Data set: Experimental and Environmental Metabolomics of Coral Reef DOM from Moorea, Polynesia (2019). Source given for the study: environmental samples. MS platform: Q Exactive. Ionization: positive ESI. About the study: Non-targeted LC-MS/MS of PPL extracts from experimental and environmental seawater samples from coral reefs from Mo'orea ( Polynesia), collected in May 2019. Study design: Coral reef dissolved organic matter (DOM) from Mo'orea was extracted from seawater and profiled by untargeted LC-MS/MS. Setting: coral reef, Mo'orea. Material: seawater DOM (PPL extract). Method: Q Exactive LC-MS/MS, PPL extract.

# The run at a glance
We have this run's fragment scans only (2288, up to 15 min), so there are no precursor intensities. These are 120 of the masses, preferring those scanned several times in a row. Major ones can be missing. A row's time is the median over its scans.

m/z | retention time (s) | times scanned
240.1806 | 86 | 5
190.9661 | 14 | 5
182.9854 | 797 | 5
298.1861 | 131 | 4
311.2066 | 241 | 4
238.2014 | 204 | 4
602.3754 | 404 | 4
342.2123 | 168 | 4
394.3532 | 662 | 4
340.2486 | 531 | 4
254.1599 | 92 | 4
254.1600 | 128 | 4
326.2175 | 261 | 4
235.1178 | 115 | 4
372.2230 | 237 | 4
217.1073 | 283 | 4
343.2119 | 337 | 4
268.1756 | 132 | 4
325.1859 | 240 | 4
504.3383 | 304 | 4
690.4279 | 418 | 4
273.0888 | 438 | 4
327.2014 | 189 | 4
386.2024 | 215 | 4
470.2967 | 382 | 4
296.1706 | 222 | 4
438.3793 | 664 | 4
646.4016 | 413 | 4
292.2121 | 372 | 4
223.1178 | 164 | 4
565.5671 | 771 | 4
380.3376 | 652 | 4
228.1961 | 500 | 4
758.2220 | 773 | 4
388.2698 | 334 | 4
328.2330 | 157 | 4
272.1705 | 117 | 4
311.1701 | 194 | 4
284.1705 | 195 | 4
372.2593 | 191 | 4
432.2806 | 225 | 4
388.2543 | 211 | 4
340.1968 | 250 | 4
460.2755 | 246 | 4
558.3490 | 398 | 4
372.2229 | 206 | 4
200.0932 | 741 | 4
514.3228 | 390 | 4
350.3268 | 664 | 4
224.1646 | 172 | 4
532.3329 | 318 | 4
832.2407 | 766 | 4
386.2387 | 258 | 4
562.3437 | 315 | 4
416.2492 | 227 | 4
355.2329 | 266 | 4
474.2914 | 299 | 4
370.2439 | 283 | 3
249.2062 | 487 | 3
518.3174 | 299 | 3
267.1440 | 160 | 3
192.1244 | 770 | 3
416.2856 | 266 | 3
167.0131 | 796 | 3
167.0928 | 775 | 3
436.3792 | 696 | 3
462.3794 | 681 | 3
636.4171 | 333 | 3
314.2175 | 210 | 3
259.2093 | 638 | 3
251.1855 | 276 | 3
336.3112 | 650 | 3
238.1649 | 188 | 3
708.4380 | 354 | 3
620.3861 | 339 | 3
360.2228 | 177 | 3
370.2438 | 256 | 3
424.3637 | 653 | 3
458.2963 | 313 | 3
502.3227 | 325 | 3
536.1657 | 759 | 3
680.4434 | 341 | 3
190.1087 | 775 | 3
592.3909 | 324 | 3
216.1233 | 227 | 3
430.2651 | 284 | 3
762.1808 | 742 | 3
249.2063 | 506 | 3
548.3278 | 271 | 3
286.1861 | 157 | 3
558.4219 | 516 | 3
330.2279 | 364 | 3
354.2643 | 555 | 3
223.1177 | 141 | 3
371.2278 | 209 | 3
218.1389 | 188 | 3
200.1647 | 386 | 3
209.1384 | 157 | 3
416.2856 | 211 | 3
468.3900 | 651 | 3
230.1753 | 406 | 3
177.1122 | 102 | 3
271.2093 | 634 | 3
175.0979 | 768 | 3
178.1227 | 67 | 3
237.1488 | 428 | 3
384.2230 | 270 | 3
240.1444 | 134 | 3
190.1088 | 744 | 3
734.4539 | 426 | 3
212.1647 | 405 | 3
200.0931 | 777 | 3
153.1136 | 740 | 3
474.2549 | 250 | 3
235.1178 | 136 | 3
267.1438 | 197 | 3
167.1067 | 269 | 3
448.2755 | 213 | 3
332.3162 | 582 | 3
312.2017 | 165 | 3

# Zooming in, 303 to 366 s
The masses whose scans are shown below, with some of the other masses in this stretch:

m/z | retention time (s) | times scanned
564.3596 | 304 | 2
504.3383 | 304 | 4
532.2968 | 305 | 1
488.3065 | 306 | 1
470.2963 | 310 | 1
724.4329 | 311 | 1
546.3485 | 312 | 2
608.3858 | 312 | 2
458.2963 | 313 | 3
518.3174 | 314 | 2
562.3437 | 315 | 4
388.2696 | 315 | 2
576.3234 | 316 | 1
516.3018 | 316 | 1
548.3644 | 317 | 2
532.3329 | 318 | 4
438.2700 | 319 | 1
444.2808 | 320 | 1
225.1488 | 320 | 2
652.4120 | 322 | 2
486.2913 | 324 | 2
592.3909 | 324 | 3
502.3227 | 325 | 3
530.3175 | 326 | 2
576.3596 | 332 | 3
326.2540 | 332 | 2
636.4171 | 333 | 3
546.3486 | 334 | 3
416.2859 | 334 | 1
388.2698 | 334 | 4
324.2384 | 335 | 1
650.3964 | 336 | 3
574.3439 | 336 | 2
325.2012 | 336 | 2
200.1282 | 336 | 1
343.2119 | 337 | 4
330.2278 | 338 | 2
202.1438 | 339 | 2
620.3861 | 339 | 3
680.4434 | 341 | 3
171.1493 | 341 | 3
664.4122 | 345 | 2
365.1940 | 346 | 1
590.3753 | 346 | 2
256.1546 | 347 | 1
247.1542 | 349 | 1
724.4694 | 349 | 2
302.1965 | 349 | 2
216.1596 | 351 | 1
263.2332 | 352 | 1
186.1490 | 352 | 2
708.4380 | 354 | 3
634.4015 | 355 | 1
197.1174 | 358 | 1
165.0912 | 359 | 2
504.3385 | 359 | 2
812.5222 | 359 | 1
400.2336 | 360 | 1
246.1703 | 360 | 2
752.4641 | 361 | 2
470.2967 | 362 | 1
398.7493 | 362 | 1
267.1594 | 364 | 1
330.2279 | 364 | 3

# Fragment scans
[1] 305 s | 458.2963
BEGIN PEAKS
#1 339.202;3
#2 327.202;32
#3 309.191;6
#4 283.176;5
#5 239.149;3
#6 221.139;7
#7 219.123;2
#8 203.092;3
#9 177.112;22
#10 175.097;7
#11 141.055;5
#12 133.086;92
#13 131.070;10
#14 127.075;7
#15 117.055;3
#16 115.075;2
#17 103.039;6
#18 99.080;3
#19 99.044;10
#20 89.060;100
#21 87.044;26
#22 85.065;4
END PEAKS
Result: C20H44NO10+; most likely C20H40O10 as [M+NH4]+. No structure assigned.
Peaks: 327.202 C14H31O8+ | 309.191 C14H29O7+ | 283.176 C12H27O7+ | 221.139 C10H21O5+ | 177.112 C8H17O4+ | 175.097 C8H15O4+ | 141.055 C7H9O3+ | 133.086 C6H13O3+ | 131.070 C6H11O3+ | 127.075 C7H11O2+ | 103.039 C4H7O3+ | 99.044 C5H7O2+ | 89.060 C4H9O2+ | 87.044 C4H7O2+

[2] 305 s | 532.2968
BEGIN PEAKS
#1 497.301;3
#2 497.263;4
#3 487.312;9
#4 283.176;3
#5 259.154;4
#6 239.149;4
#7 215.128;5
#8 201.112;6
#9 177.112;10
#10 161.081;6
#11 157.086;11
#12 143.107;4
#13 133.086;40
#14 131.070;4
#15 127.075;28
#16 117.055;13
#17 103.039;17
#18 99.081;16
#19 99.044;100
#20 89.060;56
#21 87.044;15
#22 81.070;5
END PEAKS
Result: C22H46NO13+; most likely C22H42O13 as [M+NH4]+. No structure assigned. Likely class: Carboxylic acids and derivatives.
Possible structures for C22H42O13 [M+NH4]+ (probability): O=C(O)CCOCCOCCOCCOCCOCCOCCOCCOCCOCCC(=O)O, p=38% | not listed, p=62%
Peaks: 215.128 C11H19O4+ | 201.112 C10H17O4+ | 177.112 C8H17O4+ | 161.081 C7H13O4+ | 157.086 C8H13O3+ | 133.086 C6H13O3+ | 127.075 C7H11O2+ | 117.055 C5H9O3+ | 103.039 C4H7O3+ | 99.081 C6H11O+ | 99.044 C5H7O2+ | 89.060 C4H9O2+ | 87.044 C4H7O2+ | 81.070 C6H9+

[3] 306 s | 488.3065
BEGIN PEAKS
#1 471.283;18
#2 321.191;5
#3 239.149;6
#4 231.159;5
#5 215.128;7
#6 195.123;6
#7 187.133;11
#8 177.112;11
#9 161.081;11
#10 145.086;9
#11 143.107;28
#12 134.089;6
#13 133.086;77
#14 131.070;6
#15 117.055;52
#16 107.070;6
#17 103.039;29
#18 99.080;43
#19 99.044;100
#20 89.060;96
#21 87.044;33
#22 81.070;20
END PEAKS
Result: C21H46NO11+; most likely C21H42O11 as [M+NH4]+. No structure assigned.
Peaks: 239.149 C10H23O6+ | 231.159 C12H23O4+ | 215.128 C11H19O4+ | 195.123 C8H19O5+ | 187.133 C10H19O3+ | 177.112 C8H17O4+ | 161.081 C7H13O4+ | 145.086 C7H13O3+ | 143.107 C8H15O2+ | 133.086 C6H13O3+ | 131.070 C6H11O3+ | 117.055 C5H9O3+ | 107.070 C4H11O3+ | 103.039 C4H7O3+ | 99.080 C6H11O+ | 99.044 C5H7O2+ | 89.060 C4H9O2+ | 87.044 C4H7O2+ | 81.070 C6H9+

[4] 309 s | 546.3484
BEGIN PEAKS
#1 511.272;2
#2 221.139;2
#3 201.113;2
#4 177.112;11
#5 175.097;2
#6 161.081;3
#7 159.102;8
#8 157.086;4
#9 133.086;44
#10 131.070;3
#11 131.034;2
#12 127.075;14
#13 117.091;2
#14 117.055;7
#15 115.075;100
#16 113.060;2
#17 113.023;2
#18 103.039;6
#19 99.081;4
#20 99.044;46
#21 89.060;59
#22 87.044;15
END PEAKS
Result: C24H52NO12+; most likely C24H48O12 as [M+NH4]+. No structure assigned.
Possible structures for C24H48O12 [M+NH4]+ (probability): C=COCCOCCOCCOCCOCCOCCOCCOCCOCCOCCOCCO, p=10% | not listed, p=90%
Peaks: 177.112 C8H17O4+ | 159.102 C8H15O3+ | 133.086 C6H13O3+ | 127.075 C7H11O2+ | 117.055 C5H9O3+ | 115.075 C6H11O2+ | 103.039 C4H7O3+ | 99.044 C5H7O2+ | 89.060 C4H9O2+ | 87.044 C4H7O2+

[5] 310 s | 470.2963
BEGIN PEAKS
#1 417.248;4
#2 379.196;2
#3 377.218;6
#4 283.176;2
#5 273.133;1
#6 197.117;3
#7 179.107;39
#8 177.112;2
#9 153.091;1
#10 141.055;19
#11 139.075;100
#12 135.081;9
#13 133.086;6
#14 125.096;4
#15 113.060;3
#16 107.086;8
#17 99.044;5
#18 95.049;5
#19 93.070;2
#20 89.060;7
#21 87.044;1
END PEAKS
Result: Tentative composition C21H44NO10+. Another ion of the same compound would help confirm this.
Peaks: 377.218 C18H33O8+ | 179.107 C11H15O2+ | 141.055 C7H9O3+ | 139.075 C8H11O2+ | 135.081 C9H11O+ | 133.086 C6H13O3+ | 125.096 C8H13O+ | 107.086 C8H11+ | 99.044 C5H7O2+ | 95.049 C6H7O+ | 89.060 C4H9O2+

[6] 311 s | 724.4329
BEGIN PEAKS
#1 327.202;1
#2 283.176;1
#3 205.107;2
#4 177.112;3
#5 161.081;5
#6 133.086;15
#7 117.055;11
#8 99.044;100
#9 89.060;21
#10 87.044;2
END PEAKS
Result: C31H66NO17+; most likely C31H62O17 as [M+NH4]+. No structure assigned.
Possible structures for C31H62O17 [M+NH4]+ (probability): O=C(O)CCOCCOCCOCCOCCOCCOCCOCCOCCOCCOCCOCCOCCOCCOCCO, p=12% | O=C(CCOCCOCCOCCOCCOCCOCCOCCO)OCCOCCOCCOCCOCCOCCOCCO (in silico), p=3% | not listed, p=85%
Peaks: 161.081 C7H13O4+ | 133.086 C6H13O3+ | 117.055 C5H9O3+ | 99.044 C5H7O2+ | 89.060 C4H9O2+

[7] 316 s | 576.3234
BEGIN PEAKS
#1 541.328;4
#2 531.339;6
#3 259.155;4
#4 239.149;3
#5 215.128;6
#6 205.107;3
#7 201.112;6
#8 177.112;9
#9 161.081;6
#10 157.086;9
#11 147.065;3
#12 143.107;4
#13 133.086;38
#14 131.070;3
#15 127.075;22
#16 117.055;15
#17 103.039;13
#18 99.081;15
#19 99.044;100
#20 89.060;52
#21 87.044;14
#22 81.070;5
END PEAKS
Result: C24H50NO14+; most likely C24H46O14 as [M+NH4]+. No structure assigned.
Peaks: 259.155 C13H23O5+ | 215.128 C11H19O4+ | 201.112 C10H17O4+ | 177.112 C8H17O4+ | 161.081 C7H13O4+ | 157.086 C8H13O3+ | 143.107 C8H15O2+ | 133.086 C6H13O3+ | 127.075 C7H11O2+ | 117.055 C5H9O3+ | 103.039 C4H7O3+ | 99.081 C6H11O+ | 99.044 C5H7O2+ | 89.060 C4H9O2+ | 87.044 C4H7O2+ | 81.070 C6H9+

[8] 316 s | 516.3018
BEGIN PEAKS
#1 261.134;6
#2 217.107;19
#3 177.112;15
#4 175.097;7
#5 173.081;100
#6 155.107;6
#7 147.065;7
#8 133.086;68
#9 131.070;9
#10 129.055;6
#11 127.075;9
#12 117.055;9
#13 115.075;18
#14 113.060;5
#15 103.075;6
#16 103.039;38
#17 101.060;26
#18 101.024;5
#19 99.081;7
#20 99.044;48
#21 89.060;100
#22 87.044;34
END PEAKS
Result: C22H46NO12+; most likely C22H42O12 as [M+NH4]+. No structure assigned.
Possible structures for C22H42O12 [M+NH4]+ (probability): O=C(O)CCCCC(=O)OCCOCCOCCOCCOCCOCCOCCOCCO, p=49% | not listed, p=51%
Peaks: 261.134 C12H21O6+ | 217.107 C10H17O5+ | 177.112 C8H17O4+ | 175.097 C8H15O4+ | 173.081 C8H13O4+ | 155.107 C9H15O2+ | 147.065 C6H11O4+ | 133.086 C6H13O3+ | 131.070 C6H11O3+ | 129.055 C6H9O3+ | 127.075 C7H11O2+ | 117.055 C5H9O3+ | 115.075 C6H11O2+ | 113.060 C6H9O2+ | 103.075 C5H11O2+ | 103.039 C4H7O3+ | 101.060 C5H9O2+ | 101.024 C4H5O3+ | 99.081 C6H11O+ | 99.044 C5H7O2+ | 89.060 C4H9O2+ | 87.044 C4H7O2+

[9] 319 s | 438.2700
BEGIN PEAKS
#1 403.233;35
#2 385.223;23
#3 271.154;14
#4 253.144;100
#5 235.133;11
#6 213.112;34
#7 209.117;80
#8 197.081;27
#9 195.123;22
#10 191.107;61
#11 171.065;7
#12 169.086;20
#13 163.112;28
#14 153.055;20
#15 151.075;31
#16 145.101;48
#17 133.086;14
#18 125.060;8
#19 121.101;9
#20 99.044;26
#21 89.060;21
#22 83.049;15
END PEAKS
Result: Neutral losses: H2O + NH3 to 403.233. Ranked ion formulas (unconfirmed): C20H40NO9+, score 0.80. If right, neutral C20H36O9, [M+NH4]+. Assuming C20H40NO9+: fragments: 403.233 C20H35O8+, 385.223 C20H33O7+, 235.133 C14H19O3+, 213.112 C11H17O4+, 209.117 C12H17O3+, 197.081 C10H13O4+, 195.123 C8H19O5+, 191.107 C12H15O2+, 171.065 C8H11O4+, 169.086 C9H13O3+, 163.112 C11H15O+, 153.055 C8H9O3+, 151.075 C9H11O2+, 145.101 C11H13+, 133.086 C6H13O3+, 125.060 C7H9O2+, 121.101 C9H13+, 99.044 C5H7O2+, 89.060 C4H9O2+, 83.049 C5H7O+. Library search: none.

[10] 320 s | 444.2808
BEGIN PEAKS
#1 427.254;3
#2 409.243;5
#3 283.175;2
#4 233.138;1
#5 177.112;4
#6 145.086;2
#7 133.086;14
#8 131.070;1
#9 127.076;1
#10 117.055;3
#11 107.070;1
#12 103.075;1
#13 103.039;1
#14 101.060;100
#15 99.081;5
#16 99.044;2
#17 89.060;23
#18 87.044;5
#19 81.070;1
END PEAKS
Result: [M+NH4]+ of C19H38O10; best candidate, uncertain: CCOC(=O)CCOCCOCCOCCOCCOCCOCCOCCO.
Possible structures for C19H38O10 [M+NH4]+ (probability): CCOC(=O)CCOCCOCCOCCOCCOCCOCCOCCO, p=51% | OCCOCCOCCOCCOCCOCCOCCOCCOCC1CO1, p=4% | CCOCCOCCOCCOCCOCCOCCOCCOCC(=O)OC, p=4% | not listed, p=41%
Peaks: 409.243 C19H37O9+ loss of H2O + NH3 | 133.086 C6H13O3+ | 101.060 C5H9O2+ | 99.081 C6H11O+ | 89.060 C4H9O2+ | 87.044 C4H7O2+

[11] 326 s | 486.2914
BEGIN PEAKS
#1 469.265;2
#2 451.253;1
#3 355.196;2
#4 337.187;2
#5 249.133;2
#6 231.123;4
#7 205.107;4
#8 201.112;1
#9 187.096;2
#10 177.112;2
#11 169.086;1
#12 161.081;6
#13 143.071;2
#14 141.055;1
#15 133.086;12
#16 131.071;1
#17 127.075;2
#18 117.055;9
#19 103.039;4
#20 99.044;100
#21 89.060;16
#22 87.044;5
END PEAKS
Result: [M+NH4]+ of C21H40O11; best candidate, uncertain: C=CC(=O)OCCOCCOCCOCCOCCOCCOCCOCCOCCO. Likely class: Carboxylic acids and derivatives.
Possible structures for C21H40O11 [M+NH4]+ (probability): C=CC(=O)OCCOCCOCCOCCOCCOCCOCCOCCOCCO, p=65% | COC=C(C)C(=O)OCCOCCOCCOCCOCCOCCOCCOCCO, p=6% | not listed, p=29%
Peaks: 161.081 C7H13O4+ | 133.086 C6H13O3+ | 117.055 C5H9O3+ | 103.039 C4H7O3+ | 99.044 C5H7O2+ | 89.060 C4H9O2+ | 87.044 C4H7O2+

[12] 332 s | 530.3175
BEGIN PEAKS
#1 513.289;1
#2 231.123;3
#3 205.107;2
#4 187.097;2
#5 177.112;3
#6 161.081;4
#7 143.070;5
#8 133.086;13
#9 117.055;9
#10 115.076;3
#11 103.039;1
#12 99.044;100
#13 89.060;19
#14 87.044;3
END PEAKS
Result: [M+NH4]+ of C23H44O12; best candidate, uncertain: C=CC(=O)OCCOCCOCCOCCOCCOCCOCCOCCOCCOCCO. Likely class: Carboxylic acids and derivatives.
Possible structures for C23H44O12 [M+NH4]+ (probability): C=CC(=O)OCCOCCOCCOCCOCCOCCOCCOCCOCCOCCO, p=64% | not listed, p=36%
Peaks: 143.070 C7H11O3+ | 133.086 C6H13O3+ | 117.055 C5H9O3+ | 99.044 C5H7O2+ | 89.060 C4H9O2+

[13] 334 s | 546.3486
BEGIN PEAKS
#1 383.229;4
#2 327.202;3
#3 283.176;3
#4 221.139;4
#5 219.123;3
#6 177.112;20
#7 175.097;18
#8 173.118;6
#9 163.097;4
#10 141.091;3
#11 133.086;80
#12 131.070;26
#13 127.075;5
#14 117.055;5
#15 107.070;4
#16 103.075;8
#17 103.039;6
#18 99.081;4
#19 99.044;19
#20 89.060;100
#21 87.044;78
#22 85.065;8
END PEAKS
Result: C24H52NO12+; most likely C24H48O12 as [M+NH4]+. No structure assigned. Likely class: Organooxygen compounds.
Possible structures (probability): C=COCCOCCOCCOCCOCCOCCOCCOCCOCCOCCOCCO as [M+NH4]+, p=32% | C1COCCOCCOCCOCCOCCOCCOCCOCCOCCOCCOCCO1 as [M+NH4]+, p=7% | NCCOCCOCCOCCOCCOCCOCCOCCOCCOCCOCCOCCO as [M+H]+, p=5% | C=CCOCC(O)COCCOCCOCCOCCOCCOCCOCCOCCOCCO as [M+NH4]+ (in silico), p=3% | not listed, p=53%
Peaks: 221.139 C10H21O5+ | 177.112 C8H17O4+ | 175.097 C8H15O4+ | 173.118 C9H17O3+ | 163.097 C7H15O4+ | 133.086 C6H13O3+ | 131.070 C6H11O3+ | 127.075 C7H11O2+ | 117.055 C5H9O3+ | 103.075 C5H11O2+ | 103.039 C4H7O3+ | 99.081 C6H11O+ | 99.044 C5H7O2+ | 89.060 C4H9O2+ | 87.044 C4H7O2+ | 85.065 C5H9O+

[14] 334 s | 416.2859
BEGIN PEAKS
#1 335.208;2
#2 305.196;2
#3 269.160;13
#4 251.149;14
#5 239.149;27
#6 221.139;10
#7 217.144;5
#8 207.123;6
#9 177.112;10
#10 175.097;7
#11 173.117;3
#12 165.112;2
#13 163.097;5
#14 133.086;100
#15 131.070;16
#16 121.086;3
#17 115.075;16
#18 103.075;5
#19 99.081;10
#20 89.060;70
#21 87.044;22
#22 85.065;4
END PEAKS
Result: C18H42NO9+; most likely C18H38O9 as [M+NH4]+. No structure assigned. Likely class: Organooxygen compounds.
Possible structures for C18H38O9 [M+NH4]+ (probability): OCCOCCOCCOCCCCOCCOCCOCCOCCO, p=20% | OCCOCCOCCOCCCOCCCOCCOCCOCCO, p=18% | not listed, p=62%
Peaks: 269.160 C11H25O7+ | 239.149 C10H23O6+ | 221.139 C10H21O5+ | 217.144 C11H21O4+ | 207.123 C9H19O5+ | 177.112 C8H17O4+ | 175.097 C8H15O4+ | 163.097 C7H15O4+ | 133.086 C6H13O3+ | 131.070 C6H11O3+ | 115.075 C6H11O2+ | 103.075 C5H11O2+ | 99.081 C6H11O+ | 89.060 C4H9O2+ | 87.044 C4H7O2+

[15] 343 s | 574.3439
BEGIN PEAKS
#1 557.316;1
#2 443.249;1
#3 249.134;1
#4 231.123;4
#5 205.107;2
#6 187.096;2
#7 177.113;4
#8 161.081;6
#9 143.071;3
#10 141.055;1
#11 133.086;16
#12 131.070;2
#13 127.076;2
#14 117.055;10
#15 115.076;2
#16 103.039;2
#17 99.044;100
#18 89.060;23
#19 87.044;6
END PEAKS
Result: [M+NH4]+ of C25H48O13, probably C=CC(=O)OCCOCCOCCOCCOCCOCCOCCOCCOCCOCCOCCO. Likely class: Carboxylic acids and derivatives.
Possible structures for C25H48O13 [M+NH4]+ (probability): C=CC(=O)OCCOCCOCCOCCOCCOCCOCCOCCOCCOCCOCCO, p=72% | not listed, p=28%
Peaks: 161.081 C7H13O4+ | 133.086 C6H13O3+ | 117.055 C5H9O3+ | 99.044 C5H7O2+ (*CCOC(=O)C=C) | 89.060 C4H9O2+ | 87.044 C4H7O2+

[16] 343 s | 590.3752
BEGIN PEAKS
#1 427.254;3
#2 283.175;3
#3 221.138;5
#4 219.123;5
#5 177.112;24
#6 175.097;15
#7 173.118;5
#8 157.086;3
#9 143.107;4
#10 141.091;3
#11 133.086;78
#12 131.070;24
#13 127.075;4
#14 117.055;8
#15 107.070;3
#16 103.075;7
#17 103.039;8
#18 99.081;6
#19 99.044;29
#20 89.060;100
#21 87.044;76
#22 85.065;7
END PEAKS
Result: C26H56NO13+; most likely C26H52O13 as [M+NH4]+. No structure assigned.
Peaks: 221.138 C10H21O5+ | 219.123 C10H19O5+ | 177.112 C8H17O4+ | 175.097 C8H15O4+ | 173.118 C9H17O3+ | 133.086 C6H13O3+ | 131.070 C6H11O3+ | 117.055 C5H9O3+ | 103.075 C5H11O2+ | 103.039 C4H7O3+ | 99.081 C6H11O+ | 99.044 C5H7O2+ | 89.060 C4H9O2+ | 87.044 C4H7O2+ | 85.065 C5H9O+

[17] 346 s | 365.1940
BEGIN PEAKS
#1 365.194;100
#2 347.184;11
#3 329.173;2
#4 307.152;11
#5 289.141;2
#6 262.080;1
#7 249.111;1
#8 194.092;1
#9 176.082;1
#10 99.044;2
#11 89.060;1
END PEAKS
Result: C18H30NaO6+; most likely C18H30O6 as [M+Na]+. No structure assigned.
Possible structures for C18H30O6 [M+Na]+ (probability): 2,3-Dinor-TXB2 (LMFA03030003), CCCCCC(O)C=CC1OC(O)CC(O)C1CC=CCC(=O)O, p=6% | 2,3-Dinor-6-keto-prostaglandin F1 a, CCCCCC(O)C=CC1C(O)CC(O)C1CC(=O)CCC(=O)O, p=5% | not listed, p=89%
Peaks: 365.194 C18H30NaO6+ (precursor) | 347.184 C18H28NaO5+ loss of H2O | 307.152 C15H24NaO5+ loss of C3H6O | 289.141 C15H22NaO4+ loss of C3H8O2 | 249.111 C12H18NaO4+ | 99.044 C5H7O2+ | 89.060 C4H9O2+

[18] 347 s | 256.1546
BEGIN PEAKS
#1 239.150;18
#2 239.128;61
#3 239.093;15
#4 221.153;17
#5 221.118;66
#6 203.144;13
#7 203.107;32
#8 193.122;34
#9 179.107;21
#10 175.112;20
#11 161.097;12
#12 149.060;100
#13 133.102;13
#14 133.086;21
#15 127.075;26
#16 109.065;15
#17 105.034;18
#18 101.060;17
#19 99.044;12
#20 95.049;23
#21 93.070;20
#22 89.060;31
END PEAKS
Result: C13H22NO4+; most likely C13H18O4 as [M+NH4]+. No structure assigned.
Peaks: 239.128 C13H19O4+ loss of NH3 | 221.118 C13H17O3+ loss of H2O + NH3 | 203.107 C13H15O2+ loss of 2 H2O + NH3 | 193.122 C12H17O2+ loss of CH5NO2 | 179.107 C11H15O2+ loss of C2H7NO2 | 175.112 C12H15O+ | 161.097 C11H13O+ | 133.102 C10H13+ | 133.086 C6H13O3+ | 127.075 C7H11O2+ | 109.065 C7H9O+ | 105.034 C7H5O+ | 101.060 C5H9O2+ | 99.044 C5H7O2+ | 95.049 C6H7O+ | 93.070 C7H9+ | 89.060 C4H9O2+

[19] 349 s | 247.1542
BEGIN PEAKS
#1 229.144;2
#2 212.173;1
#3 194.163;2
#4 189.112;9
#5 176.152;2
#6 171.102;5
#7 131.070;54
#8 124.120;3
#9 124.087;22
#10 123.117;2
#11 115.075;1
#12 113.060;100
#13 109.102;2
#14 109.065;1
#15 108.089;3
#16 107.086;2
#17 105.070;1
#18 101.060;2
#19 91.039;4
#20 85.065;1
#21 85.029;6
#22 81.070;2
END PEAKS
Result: C12H23O5+; most likely C12H22O5 as [M+H]+. No structure assigned.
Peaks: 189.112 C9H17O4+ loss of C3H6O | 171.102 C9H15O3+ loss of C3H8O2 | 131.070 C6H11O3+ | 113.060 C6H9O2+ | 85.029 C4H5O2+

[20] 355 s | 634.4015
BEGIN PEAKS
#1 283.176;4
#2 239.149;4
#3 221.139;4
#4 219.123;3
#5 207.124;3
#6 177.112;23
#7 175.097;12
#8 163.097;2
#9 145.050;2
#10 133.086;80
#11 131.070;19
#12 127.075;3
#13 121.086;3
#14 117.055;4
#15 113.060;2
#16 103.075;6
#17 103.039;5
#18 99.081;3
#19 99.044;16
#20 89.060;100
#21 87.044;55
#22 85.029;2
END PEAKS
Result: C28H60NO14+; most likely C28H56O14 as [M+NH4]+. No structure assigned.
Peaks: 177.112 C8H17O4+ | 175.097 C8H15O4+ | 133.086 C6H13O3+ | 131.070 C6H11O3+ | 117.055 C5H9O3+ | 103.075 C5H11O2+ | 103.039 C4H7O3+ | 99.044 C5H7O2+ | 89.060 C4H9O2+ | 87.044 C4H7O2+

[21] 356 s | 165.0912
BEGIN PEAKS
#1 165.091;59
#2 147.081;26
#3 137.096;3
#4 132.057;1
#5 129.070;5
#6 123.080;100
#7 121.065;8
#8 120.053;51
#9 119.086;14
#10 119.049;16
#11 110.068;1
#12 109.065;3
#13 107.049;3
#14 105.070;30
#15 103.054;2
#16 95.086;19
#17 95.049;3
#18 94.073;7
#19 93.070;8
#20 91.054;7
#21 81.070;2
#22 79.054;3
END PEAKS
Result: C10H13O2+; most likely C10H12O2 as [M+H]+. No structure assigned.
Peaks: 165.091 C10H13O2+ (precursor) | 147.081 C10H11O+ loss of H2O | 129.070 C10H9+ loss of 2 H2O | 123.080 C8H11O+ loss of C2H2O | 121.065 C8H9O+ loss of C2H4O | 119.086 C9H11+ loss of CH2O2 | 119.049 C8H7O+ loss of C2H6O | 105.070 C8H9+ loss of C2H4O2 | 95.086 C7H11+ loss of C3H2O2 | 93.070 C7H9+ loss of C3H4O2 | 91.054 C7H7+ loss of C3H6O2

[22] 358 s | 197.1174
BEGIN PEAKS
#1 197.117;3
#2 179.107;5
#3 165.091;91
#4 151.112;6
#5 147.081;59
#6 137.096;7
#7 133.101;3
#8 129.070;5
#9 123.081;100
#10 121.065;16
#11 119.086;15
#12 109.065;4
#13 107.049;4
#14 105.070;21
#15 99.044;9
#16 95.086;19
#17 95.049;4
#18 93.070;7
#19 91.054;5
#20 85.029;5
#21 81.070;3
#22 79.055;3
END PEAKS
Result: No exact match. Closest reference: Methyl jasmonate, CCC=CCC1C(=O)CCC1CC(=O)OC ([M+H]+ 225.1485), shifted by -28.0313 (-C2H4). Ion C11H17O3+, neutral C11H16O3. Treat the relationship as a lead only.
Peaks: 197.117 C11H17O3+ (precursor) | 179.107 C11H15O2+ loss of H2O | 165.091 C10H13O2+ loss of CH4O | 151.112 C10H15O+ loss of CH2O2 | 147.081 C10H11O+ | 137.096 C9H13O+ loss of C2H4O2 | 133.101 C10H13+ loss of CH2O2 + H2O | 123.081 C8H11O+ loss of C3H6O2 | 121.065 C8H9O+ loss of C3H8O2 | 119.086 C9H11+ loss of C2H6O3 | 109.065 C7H9O+ loss of C4H8O2 | 105.070 C8H9+ loss of C3H8O3 | 95.086 C7H11+ | 95.049 C6H7O+ | 93.070 C7H9+ | 91.054 C7H7+ | 81.070 C6H9+ | 79.055 C6H7+

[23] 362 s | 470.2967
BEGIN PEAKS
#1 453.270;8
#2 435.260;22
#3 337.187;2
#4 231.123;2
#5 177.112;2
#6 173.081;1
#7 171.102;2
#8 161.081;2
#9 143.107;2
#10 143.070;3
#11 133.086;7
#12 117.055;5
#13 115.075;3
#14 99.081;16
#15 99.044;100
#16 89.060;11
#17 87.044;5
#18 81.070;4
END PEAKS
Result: C21H44NO10+; most likely C21H40O10 as [M+NH4]+. No structure assigned.
Peaks: 453.270 C21H41O10+ loss of NH3 | 435.260 C21H39O9+ loss of H2O + NH3 | 133.086 C6H13O3+ | 117.055 C5H9O3+ | 99.081 C6H11O+ | 99.044 C5H7O2+ | 89.060 C4H9O2+ | 87.044 C4H7O2+

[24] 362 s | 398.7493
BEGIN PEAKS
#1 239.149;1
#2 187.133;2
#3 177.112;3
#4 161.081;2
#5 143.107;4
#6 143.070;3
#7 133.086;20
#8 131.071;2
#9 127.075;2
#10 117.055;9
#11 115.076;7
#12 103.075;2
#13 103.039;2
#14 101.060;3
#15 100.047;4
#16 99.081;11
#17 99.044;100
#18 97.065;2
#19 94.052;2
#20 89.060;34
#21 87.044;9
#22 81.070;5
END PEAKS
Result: By mass alone: 133.086 C6H13O3+, 117.055 C5H9O3+, 115.076 C6H11O2+, 99.081 C6H11O+, 99.044 C5H7O2+, 89.060 C4H9O2+, 87.044 C4H7O2+, 81.070 C6H9+. Formula: undetermined. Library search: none.

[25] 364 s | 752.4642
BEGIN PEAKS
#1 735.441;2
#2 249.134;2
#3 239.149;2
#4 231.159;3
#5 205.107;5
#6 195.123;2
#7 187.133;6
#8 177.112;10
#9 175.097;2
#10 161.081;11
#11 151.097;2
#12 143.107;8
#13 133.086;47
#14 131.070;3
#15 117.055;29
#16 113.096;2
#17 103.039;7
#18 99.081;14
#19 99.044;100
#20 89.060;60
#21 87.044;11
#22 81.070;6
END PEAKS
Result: C33H70NO17+; most likely C33H66O17 as [M+NH4]+. No structure assigned.
Peaks: 205.107 C9H17O5+ | 187.133 C10H19O3+ | 177.112 C8H17O4+ | 161.081 C7H13O4+ | 143.107 C8H15O2+ | 133.086 C6H13O3+ | 117.055 C5H9O3+ | 103.039 C4H7O3+ | 99.081 C6H11O+ | 99.044 C5H7O2+ | 89.060 C4H9O2+ | 87.044 C4H7O2+ | 81.070 C6H9+

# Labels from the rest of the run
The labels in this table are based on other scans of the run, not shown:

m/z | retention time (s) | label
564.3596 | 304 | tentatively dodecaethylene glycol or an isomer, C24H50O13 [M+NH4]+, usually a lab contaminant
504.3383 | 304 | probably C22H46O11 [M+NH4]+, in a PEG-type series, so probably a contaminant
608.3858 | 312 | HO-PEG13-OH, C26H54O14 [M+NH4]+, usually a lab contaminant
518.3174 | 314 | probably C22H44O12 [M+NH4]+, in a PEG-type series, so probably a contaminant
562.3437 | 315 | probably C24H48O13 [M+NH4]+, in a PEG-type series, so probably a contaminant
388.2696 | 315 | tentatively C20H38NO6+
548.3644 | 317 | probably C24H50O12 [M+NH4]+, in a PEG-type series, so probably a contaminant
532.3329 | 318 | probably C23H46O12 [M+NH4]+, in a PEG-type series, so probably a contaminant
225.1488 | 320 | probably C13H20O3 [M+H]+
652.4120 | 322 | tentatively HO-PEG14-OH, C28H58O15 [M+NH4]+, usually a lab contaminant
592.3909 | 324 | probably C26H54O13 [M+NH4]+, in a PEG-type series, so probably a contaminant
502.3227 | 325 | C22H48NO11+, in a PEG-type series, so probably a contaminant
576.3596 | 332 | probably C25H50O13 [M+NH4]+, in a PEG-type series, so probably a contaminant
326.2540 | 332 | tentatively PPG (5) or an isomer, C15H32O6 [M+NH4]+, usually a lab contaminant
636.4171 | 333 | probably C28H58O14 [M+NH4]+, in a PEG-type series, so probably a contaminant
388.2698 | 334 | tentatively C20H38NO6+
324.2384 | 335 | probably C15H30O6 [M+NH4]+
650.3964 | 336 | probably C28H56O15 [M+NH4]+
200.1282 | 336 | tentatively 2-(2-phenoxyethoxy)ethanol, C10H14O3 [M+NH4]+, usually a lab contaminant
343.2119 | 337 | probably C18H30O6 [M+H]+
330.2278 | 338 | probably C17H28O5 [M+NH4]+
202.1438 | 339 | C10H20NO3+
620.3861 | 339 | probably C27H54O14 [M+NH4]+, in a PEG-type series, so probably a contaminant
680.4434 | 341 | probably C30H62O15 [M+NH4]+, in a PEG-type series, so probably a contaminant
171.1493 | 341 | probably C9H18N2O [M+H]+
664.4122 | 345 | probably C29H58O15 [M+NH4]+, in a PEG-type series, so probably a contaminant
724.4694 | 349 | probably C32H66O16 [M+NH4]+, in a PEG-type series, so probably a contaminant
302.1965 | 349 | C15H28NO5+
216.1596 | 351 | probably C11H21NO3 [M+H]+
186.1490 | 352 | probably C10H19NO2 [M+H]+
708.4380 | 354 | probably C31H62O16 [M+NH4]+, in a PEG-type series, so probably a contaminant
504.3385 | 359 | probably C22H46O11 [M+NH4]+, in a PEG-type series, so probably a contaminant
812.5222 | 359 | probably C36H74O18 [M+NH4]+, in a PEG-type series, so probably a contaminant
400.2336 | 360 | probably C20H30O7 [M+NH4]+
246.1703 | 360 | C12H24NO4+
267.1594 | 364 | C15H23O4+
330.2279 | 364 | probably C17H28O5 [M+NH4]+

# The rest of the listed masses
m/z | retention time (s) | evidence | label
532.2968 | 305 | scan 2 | probably C22H42O13 [M+NH4]+
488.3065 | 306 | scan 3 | probably C21H42O11 [M+NH4]+, in a PEG-type series, so probably a contaminant
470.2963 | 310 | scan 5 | tentatively C21H44NO10+
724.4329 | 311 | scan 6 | probably C31H62O17 [M+NH4]+, in a PEG-type series, so probably a contaminant
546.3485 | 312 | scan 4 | probably C24H48O12 [M+NH4]+, in a PEG-type series, so probably a contaminant
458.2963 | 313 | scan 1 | probably C20H40O10 [M+NH4]+, in a PEG-type series, so probably a contaminant
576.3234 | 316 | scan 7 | probably C24H46O14 [M+NH4]+
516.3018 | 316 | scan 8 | probably C22H42O12 [M+NH4]+, in a PEG-type series, so probably a contaminant
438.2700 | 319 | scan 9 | not assigned
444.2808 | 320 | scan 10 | tentatively CCOC(=O)CCOCCOCCOCCOCCOCCOCCOCCO, C19H38O10 [M+NH4]+, usually a lab contaminant
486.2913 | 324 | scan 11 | tentatively C=CC(=O)OCCOCCOCCOCCOCCOCCOCCOCCOCCO, C21H40O11 [M+NH4]+, usually a lab contaminant
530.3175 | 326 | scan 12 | tentatively C=CC(=O)OCCOCCOCCOCCOCCOCCOCCOCCOCCOCCO, C23H44O12 [M+NH4]+, usually a lab contaminant
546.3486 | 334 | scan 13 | probably C24H48O12 [M+NH4]+, in a PEG-type series, so probably a contaminant
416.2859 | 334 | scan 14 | probably C18H38O9 [M+NH4]+, in a PEG-type series, so probably a contaminant
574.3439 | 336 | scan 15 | likely C=CC(=O)OCCOCCOCCOCCOCCOCCOCCOCCOCCOCCOCCO, C25H48O13 [M+NH4]+, usually a lab contaminant
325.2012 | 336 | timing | probably [M+H-H2O]+ of the molecule that gives 343.2119 (C18H30O6)
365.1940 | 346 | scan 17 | probably C18H30O6 [M+Na]+
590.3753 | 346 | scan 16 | probably C26H52O13 [M+NH4]+, in a PEG-type series, so probably a contaminant
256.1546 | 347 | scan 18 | probably C13H18O4 [M+NH4]+
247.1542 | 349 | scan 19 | probably C12H22O5 [M+H]+
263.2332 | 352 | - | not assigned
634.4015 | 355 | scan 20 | probably C28H56O14 [M+NH4]+, in a PEG-type series, so probably a contaminant
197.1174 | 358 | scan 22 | probably C11H16O3 [M+H]+
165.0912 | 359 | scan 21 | probably C10H12O2 [M+H]+
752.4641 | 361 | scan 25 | probably C33H66O17 [M+NH4]+, in a PEG-type series, so probably a contaminant
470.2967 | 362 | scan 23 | probably C21H40O10 [M+NH4]+, in a PEG-type series, so probably a contaminant
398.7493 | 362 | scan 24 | not assigned

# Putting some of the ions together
- At 337 s, 2 masses probably come from one molecule, C18H30O6: 343.2119 [M+H]+ and 325.2012 [M+H-H2O]+.